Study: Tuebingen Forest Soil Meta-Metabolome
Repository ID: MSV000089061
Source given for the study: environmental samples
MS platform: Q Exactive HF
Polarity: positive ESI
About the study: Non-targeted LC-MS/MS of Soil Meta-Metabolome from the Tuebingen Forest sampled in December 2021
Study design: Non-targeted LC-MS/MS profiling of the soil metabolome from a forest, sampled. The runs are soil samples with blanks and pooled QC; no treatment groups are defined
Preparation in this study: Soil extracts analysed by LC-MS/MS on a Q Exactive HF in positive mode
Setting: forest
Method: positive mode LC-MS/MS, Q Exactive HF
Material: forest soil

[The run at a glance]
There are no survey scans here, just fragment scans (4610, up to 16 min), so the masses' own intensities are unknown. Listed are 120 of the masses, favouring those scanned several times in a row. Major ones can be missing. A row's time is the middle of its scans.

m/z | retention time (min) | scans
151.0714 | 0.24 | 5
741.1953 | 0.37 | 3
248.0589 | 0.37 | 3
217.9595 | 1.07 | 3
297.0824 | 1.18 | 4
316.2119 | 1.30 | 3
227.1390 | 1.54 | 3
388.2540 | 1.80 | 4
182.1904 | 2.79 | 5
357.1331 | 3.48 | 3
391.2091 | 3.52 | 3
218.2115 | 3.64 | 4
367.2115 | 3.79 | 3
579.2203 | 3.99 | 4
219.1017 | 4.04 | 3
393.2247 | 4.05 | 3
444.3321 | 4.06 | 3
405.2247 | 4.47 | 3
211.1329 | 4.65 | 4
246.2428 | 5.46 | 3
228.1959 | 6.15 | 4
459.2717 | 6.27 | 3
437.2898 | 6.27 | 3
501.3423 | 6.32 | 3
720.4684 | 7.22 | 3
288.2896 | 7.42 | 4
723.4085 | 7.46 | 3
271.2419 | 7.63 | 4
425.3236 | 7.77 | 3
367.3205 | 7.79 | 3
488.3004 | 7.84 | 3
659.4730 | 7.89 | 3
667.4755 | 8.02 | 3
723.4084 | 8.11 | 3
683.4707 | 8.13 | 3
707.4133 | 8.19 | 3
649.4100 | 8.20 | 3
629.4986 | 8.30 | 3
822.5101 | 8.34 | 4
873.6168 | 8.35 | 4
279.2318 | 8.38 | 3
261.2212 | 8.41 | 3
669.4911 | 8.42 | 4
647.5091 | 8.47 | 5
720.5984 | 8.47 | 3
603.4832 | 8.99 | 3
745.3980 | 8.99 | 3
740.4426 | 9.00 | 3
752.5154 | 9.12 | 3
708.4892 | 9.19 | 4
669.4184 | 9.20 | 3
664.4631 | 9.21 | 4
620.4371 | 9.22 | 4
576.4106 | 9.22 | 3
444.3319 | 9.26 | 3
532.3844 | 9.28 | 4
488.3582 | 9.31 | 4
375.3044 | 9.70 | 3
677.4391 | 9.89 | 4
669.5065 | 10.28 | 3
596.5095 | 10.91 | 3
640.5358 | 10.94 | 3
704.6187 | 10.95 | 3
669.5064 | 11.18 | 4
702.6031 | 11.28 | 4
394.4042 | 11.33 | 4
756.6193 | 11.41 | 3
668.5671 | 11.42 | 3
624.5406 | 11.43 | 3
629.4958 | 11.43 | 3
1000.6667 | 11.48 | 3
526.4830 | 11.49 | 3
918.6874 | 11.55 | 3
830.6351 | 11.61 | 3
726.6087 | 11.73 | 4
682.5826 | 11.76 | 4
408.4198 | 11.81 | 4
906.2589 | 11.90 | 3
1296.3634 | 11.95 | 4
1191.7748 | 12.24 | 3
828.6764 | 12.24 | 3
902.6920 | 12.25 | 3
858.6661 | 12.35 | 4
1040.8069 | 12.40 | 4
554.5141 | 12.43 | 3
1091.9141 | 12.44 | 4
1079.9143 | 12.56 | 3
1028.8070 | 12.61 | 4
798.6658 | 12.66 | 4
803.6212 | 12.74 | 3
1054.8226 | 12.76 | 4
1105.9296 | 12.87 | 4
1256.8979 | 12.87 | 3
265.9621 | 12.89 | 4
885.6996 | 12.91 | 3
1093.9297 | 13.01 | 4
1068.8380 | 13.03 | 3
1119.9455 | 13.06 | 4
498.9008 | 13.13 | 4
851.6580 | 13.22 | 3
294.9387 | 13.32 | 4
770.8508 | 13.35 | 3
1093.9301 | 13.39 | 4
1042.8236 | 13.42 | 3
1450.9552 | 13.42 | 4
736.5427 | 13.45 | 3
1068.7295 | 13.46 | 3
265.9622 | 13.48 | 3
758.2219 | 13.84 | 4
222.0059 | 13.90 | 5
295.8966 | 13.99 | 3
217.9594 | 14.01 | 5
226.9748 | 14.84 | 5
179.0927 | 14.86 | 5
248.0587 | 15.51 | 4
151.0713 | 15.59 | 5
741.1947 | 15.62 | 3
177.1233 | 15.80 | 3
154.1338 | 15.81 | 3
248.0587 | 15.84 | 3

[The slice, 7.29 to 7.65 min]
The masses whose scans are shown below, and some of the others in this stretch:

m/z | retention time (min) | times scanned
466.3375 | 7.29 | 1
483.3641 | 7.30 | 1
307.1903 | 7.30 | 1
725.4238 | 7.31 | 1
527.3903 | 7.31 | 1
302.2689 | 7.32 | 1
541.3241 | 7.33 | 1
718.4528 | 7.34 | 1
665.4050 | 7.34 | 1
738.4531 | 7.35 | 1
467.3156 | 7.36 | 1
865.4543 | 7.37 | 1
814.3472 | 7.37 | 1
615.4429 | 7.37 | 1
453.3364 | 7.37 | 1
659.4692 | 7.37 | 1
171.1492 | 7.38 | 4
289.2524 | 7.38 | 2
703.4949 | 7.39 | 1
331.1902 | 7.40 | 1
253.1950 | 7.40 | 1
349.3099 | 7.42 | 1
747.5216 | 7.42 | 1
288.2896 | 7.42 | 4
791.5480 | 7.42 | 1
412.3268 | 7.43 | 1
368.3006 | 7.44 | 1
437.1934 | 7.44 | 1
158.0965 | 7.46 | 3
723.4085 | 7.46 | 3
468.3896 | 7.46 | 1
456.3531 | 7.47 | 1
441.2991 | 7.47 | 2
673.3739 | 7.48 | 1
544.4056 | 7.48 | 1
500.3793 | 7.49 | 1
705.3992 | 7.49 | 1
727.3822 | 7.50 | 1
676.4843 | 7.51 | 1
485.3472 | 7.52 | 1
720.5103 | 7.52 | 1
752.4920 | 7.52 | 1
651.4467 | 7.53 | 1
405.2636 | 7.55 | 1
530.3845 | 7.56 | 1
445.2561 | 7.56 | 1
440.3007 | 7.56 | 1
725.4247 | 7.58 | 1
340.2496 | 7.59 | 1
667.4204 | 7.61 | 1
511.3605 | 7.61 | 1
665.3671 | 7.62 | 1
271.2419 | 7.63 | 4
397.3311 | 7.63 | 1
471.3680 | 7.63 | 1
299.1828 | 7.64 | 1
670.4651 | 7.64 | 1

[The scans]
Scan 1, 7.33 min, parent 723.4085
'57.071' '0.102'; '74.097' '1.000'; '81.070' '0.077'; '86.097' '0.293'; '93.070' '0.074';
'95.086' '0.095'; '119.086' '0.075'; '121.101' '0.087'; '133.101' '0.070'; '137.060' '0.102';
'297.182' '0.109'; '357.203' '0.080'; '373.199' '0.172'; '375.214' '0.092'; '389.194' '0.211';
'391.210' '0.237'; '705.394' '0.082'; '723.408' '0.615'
Fragments with one fitting formula: 137.060 C8H9O2+, 119.086 C9H11+, 95.086 C7H11+, 86.097 C5H12N+, 81.070 C6H9+.

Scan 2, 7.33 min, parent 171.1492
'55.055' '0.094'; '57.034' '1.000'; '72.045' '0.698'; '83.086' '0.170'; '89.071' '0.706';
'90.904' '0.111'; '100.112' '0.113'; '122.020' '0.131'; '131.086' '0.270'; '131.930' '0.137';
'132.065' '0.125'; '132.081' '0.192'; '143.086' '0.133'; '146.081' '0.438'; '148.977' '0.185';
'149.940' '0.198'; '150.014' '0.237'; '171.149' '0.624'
Fragment formulas: 89.071 C3H9N2O+, 72.045 C3H6NO+, 57.034 C3H5O+. C9H19N2O+; most likely C9H18N2O as [M+H]+. No structure assigned. Confidence 0.80.

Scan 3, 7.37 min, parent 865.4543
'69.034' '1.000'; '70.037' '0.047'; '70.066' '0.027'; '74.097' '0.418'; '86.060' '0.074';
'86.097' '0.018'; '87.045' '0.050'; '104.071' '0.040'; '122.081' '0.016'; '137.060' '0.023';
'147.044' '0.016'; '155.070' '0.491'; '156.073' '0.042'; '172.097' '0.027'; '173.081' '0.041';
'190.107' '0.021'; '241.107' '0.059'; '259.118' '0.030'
Fragments with one fitting formula: 155.070 C8H11O3+, 86.060 C4H8NO+.

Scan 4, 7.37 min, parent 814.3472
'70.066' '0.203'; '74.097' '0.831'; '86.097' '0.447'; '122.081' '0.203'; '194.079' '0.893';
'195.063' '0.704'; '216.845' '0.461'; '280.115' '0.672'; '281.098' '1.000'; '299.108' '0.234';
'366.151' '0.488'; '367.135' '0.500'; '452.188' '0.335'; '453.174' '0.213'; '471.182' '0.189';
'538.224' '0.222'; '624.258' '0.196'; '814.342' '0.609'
Fragments with one fitting formula: 122.081 C4H12NO3+, 86.097 C5H12N+, 70.066 C4H8N+.

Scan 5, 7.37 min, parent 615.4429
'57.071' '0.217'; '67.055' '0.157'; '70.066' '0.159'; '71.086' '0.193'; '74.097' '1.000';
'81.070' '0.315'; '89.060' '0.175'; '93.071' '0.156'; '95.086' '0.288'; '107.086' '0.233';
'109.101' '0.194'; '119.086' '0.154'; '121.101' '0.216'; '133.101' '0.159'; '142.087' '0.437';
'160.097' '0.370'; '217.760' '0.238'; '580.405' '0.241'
Fragments with one fitting formula: 160.097 C7H14NO3+, 142.087 C7H12NO2+, 109.101 C8H13+, 107.086 C8H11+, 95.086 C7H11+.

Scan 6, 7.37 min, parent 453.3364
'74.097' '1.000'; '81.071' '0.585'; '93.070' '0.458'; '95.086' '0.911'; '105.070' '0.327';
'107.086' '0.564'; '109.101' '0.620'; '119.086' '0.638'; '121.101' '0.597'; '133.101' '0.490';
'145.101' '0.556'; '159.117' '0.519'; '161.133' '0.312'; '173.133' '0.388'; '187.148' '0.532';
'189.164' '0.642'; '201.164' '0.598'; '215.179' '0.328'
Assigned ions: 189.164 C14H21+, 119.086 C9H11+, 109.101 C8H13+, 95.086 C7H11+. Ion formula C30H45O3+; adduct and structure open. Confidence 1.00. Class: Prenol lipids.

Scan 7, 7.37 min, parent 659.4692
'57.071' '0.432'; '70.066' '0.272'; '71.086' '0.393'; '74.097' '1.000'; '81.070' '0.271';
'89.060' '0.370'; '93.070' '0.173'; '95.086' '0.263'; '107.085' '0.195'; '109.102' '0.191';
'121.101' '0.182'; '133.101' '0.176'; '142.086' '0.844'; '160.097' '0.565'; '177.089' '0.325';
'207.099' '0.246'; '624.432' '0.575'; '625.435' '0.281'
Precursor loses H2O + NH3 to 624.432. Fragments with one fitting formula: 160.097 C7H14NO3+, 142.086 C7H12NO2+, 89.060 C4H9O2+, 81.070 C6H9+, 74.097 C4H12N+.

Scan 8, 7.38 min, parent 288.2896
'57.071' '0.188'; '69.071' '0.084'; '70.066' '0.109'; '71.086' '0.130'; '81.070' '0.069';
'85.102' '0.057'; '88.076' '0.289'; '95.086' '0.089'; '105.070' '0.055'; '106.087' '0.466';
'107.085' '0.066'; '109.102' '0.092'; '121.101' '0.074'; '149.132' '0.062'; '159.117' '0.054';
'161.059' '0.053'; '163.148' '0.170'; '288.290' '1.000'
Peaks explained: 109.102 C8H13+, 71.086 C5H11+, 57.071 C4H9+. Ion formula C17H38NO2+; adduct and structure open. Confidence 1.00.

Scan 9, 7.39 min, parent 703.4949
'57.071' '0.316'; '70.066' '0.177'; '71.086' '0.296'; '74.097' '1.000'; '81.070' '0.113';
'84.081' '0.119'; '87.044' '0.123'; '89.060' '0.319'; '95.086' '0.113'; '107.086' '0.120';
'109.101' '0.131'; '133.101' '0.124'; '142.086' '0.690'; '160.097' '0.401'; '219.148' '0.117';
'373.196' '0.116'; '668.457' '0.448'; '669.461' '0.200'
Fragments with one fitting formula: 160.097 C7H14NO3+, 142.086 C7H12NO2+, 109.101 C8H13+, 89.060 C4H9O2+, 87.044 C4H7O2+.

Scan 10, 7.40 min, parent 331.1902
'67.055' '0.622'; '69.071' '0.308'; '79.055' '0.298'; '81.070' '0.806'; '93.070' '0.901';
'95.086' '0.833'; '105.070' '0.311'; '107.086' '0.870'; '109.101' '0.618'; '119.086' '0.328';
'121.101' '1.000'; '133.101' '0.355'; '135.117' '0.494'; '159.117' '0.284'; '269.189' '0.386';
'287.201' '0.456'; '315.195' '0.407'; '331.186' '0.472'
Ion formula C20H27O4+; adduct and structure open. A better scan would help confirm this. Confidence 0.97.

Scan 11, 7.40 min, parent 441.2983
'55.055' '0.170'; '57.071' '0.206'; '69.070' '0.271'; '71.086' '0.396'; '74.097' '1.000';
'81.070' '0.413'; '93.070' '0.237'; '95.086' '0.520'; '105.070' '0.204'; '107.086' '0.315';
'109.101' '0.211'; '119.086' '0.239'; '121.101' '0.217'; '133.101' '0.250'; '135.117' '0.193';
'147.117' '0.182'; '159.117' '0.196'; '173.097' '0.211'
Best ion formula, uncertain: C28H41O4+. A better scan would help confirm this. Confidence 0.85.

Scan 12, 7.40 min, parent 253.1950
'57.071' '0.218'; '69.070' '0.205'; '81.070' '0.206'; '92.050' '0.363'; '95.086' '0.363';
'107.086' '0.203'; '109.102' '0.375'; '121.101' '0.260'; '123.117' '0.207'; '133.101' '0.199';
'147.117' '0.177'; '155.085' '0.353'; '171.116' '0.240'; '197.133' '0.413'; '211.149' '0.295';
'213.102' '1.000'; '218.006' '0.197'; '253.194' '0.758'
Assigned product ions: 211.149 C16H19+, 197.133 C15H17+, 171.116 C13H15+, 155.085 C12H11+, 109.102 C8H13+, 95.086 C7H11+. Ion formula C19H25+; adduct and structure open. Confidence 1.00.

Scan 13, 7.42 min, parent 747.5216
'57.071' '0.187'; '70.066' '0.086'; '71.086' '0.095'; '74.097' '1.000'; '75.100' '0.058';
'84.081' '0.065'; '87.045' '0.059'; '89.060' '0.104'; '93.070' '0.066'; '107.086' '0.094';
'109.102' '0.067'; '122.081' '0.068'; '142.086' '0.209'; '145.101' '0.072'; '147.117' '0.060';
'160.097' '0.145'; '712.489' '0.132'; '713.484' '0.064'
Fragments with one fitting formula: 160.097 C7H14NO3+, 142.086 C7H12NO2+, 122.081 C4H12NO3+, 107.086 C8H11+, 89.060 C4H9O2+.

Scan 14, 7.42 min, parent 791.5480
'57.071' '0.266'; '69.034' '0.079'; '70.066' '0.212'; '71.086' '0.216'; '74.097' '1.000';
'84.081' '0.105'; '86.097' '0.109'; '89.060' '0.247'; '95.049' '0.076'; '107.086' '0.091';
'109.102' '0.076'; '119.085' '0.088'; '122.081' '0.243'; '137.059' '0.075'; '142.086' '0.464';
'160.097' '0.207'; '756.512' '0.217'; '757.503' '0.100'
Precursor loses H2O + NH3 to 756.512. Fragments with one fitting formula: 160.097 C7H14NO3+, 142.086 C7H12NO2+, 122.081 C4H12NO3+, 89.060 C4H9O2+, 71.086 C5H11+.

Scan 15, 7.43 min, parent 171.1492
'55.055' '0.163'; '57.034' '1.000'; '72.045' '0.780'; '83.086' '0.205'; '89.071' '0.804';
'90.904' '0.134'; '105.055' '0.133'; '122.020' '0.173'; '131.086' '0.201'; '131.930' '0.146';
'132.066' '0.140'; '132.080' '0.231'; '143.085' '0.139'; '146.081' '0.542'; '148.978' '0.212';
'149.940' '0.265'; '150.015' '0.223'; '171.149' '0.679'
Peaks explained: 89.071 C3H9N2O+, 57.034 C3H5O+. C9H19N2O+; most likely C9H18N2O as [M+H]+. No structure assigned. Confidence 0.81.

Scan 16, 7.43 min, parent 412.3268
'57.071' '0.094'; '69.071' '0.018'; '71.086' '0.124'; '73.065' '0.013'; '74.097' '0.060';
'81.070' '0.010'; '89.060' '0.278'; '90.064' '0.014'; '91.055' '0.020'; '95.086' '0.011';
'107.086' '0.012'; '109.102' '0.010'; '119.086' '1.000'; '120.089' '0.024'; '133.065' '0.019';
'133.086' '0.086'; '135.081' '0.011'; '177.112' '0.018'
Tentatively CCCCCCCCOCCOCCOCCOCCOCCOCCO (C20H42O7, [M+NH4]+). Confidence 0.52. Class: Organooxygen compounds.
Ranked candidates for C20H42O7 [M+NH4]+:
- CCCCCCCCOCCOCCOCCOCCOCCOCCO (0.52)
- not listed (0.48)

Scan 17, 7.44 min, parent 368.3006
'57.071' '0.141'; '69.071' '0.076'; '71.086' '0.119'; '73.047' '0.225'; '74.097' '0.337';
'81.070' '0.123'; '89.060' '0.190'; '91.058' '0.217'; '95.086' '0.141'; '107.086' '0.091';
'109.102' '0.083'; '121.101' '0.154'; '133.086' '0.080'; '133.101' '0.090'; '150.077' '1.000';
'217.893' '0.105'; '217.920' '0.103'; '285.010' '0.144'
Ion formula C18H42NO6+; adduct and structure open. A better scan would help confirm this.

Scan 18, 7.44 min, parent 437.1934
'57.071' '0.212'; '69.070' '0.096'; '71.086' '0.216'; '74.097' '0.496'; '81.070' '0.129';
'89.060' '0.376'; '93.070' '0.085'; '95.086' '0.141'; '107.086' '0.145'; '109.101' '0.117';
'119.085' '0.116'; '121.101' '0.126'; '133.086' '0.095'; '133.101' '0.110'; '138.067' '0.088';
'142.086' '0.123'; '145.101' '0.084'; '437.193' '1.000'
Fragments with one fitting formula: 107.086 C8H11+, 95.086 C7H11+, 89.060 C4H9O2+, 74.097 C4H12N+, 71.086 C5H11+.

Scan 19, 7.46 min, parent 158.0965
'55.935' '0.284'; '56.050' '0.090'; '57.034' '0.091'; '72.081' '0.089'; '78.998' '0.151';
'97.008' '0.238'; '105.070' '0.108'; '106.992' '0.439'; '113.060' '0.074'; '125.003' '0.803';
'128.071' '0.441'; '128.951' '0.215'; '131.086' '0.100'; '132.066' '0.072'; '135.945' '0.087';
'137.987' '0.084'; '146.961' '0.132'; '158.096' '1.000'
Precursor loses HCN to 131.086. Fragments with one fitting formula: 131.086 C10H11+, 105.070 C8H9+.

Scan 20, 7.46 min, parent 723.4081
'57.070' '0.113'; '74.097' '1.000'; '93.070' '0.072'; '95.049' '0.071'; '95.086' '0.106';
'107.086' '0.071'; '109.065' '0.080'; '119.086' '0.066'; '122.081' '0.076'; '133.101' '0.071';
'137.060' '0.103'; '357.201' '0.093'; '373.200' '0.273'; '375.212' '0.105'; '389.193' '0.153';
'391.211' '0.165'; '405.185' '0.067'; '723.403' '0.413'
Fragments with one fitting formula: 122.081 C4H12NO3+, 109.065 C7H9O+, 95.086 C7H11+, 93.070 C7H9+, 57.070 C4H9+.

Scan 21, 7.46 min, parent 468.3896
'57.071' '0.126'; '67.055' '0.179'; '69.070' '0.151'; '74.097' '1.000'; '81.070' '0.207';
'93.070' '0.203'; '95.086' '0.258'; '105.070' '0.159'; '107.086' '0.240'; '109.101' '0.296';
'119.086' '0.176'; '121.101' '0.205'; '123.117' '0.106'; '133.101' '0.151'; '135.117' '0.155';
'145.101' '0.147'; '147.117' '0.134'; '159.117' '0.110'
Fragments with one fitting formula: 109.101 C8H13+, 107.086 C8H11+, 95.086 C7H11+, 81.070 C6H9+, 74.097 C4H12N+.

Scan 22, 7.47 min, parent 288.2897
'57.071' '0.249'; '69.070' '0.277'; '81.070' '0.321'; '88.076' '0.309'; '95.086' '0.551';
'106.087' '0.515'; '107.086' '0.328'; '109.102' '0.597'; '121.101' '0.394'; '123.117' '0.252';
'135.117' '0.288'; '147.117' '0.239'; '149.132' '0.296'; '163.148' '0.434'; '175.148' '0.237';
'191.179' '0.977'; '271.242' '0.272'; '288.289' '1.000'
Ion formula C17H38NO2+; adduct and structure open. A better scan would help confirm this. Confidence 0.98.

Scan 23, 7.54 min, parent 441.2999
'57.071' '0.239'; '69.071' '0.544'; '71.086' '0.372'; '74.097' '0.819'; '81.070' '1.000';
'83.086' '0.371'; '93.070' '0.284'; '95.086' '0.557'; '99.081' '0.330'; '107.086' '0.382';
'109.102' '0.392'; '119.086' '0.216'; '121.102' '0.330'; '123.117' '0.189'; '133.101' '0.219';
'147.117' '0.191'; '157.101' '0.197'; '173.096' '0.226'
Ion formula C28H41O4+; adduct and structure open. A better scan would help confirm this. Confidence 0.96.

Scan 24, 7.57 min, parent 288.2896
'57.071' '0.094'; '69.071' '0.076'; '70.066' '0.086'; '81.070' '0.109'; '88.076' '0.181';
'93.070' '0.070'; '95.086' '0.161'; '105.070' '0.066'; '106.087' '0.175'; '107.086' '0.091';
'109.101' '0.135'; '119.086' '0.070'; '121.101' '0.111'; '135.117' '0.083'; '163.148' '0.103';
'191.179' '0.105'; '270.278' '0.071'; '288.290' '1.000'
Fragment formulas: 109.101 C8H13+, 107.086 C8H11+, 95.086 C7H11+, 81.070 C6H9+, 69.071 C5H9+, 57.071 C4H9+. Ion formula C17H38NO2+; adduct and structure open. Confidence 1.00.

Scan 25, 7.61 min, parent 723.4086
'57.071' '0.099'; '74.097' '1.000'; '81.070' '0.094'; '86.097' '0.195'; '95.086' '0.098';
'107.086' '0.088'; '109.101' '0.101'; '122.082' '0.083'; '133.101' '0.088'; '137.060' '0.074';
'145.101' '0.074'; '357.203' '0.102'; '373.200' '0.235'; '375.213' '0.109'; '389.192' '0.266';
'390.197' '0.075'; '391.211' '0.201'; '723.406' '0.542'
Fragments with one fitting formula: 109.101 C8H13+, 107.086 C8H11+, 95.086 C7H11+, 86.097 C5H12N+, 81.070 C6H9+.

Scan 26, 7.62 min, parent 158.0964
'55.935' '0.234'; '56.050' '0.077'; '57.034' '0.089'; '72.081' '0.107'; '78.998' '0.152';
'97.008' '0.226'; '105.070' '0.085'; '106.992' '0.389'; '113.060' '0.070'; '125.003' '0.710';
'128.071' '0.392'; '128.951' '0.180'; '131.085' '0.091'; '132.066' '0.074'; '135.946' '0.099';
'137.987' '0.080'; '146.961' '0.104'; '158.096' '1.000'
Precursor loses HCN to 131.085. Fragments with one fitting formula: 131.085 C10H11+, 105.070 C8H9+.

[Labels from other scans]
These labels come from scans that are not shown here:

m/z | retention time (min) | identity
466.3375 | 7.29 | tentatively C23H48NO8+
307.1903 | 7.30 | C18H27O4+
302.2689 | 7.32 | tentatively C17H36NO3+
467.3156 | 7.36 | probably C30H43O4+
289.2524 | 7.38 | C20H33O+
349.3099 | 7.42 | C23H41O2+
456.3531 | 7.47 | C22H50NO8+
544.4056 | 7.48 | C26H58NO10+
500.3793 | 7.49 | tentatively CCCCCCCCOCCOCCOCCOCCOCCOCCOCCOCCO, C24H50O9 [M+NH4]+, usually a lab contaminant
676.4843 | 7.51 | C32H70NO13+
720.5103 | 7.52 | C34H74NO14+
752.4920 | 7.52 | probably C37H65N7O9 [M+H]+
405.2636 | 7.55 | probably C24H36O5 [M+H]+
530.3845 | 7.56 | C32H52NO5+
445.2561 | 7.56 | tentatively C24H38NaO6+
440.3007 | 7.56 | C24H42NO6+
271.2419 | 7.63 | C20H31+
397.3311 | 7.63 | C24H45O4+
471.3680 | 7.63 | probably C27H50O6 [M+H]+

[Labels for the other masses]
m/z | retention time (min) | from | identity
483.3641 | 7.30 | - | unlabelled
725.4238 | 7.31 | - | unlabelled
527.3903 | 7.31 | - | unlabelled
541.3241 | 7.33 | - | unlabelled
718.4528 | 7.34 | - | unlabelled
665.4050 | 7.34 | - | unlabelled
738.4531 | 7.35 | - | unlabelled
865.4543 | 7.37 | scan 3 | unlabelled
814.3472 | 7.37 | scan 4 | unlabelled
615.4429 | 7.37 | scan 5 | unlabelled
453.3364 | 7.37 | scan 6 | C30H45O3+
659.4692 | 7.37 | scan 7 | unlabelled
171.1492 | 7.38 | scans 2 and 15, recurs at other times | probably C9H18N2O [M+H]+ (perhaps background, or a peak's tail)
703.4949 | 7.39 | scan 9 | unlabelled
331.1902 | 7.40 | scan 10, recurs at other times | probably C20H27O4+ (perhaps background, or a peak's tail)
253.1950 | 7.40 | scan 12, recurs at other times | C19H25+ (perhaps background, or a peak's tail)
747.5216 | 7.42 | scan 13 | unlabelled
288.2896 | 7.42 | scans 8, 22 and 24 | C17H38NO2+
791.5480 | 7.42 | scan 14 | unlabelled
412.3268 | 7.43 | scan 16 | tentatively CCCCCCCCOCCOCCOCCOCCOCCOCCO, C20H42O7 [M+NH4]+, usually a lab contaminant
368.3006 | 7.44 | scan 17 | probably C18H42NO6+
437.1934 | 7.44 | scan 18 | unlabelled
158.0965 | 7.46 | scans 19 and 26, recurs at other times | unlabelled (perhaps background, or a peak's tail)
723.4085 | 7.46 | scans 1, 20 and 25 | unlabelled
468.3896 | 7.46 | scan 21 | unlabelled
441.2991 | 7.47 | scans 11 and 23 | tentatively C28H41O4+
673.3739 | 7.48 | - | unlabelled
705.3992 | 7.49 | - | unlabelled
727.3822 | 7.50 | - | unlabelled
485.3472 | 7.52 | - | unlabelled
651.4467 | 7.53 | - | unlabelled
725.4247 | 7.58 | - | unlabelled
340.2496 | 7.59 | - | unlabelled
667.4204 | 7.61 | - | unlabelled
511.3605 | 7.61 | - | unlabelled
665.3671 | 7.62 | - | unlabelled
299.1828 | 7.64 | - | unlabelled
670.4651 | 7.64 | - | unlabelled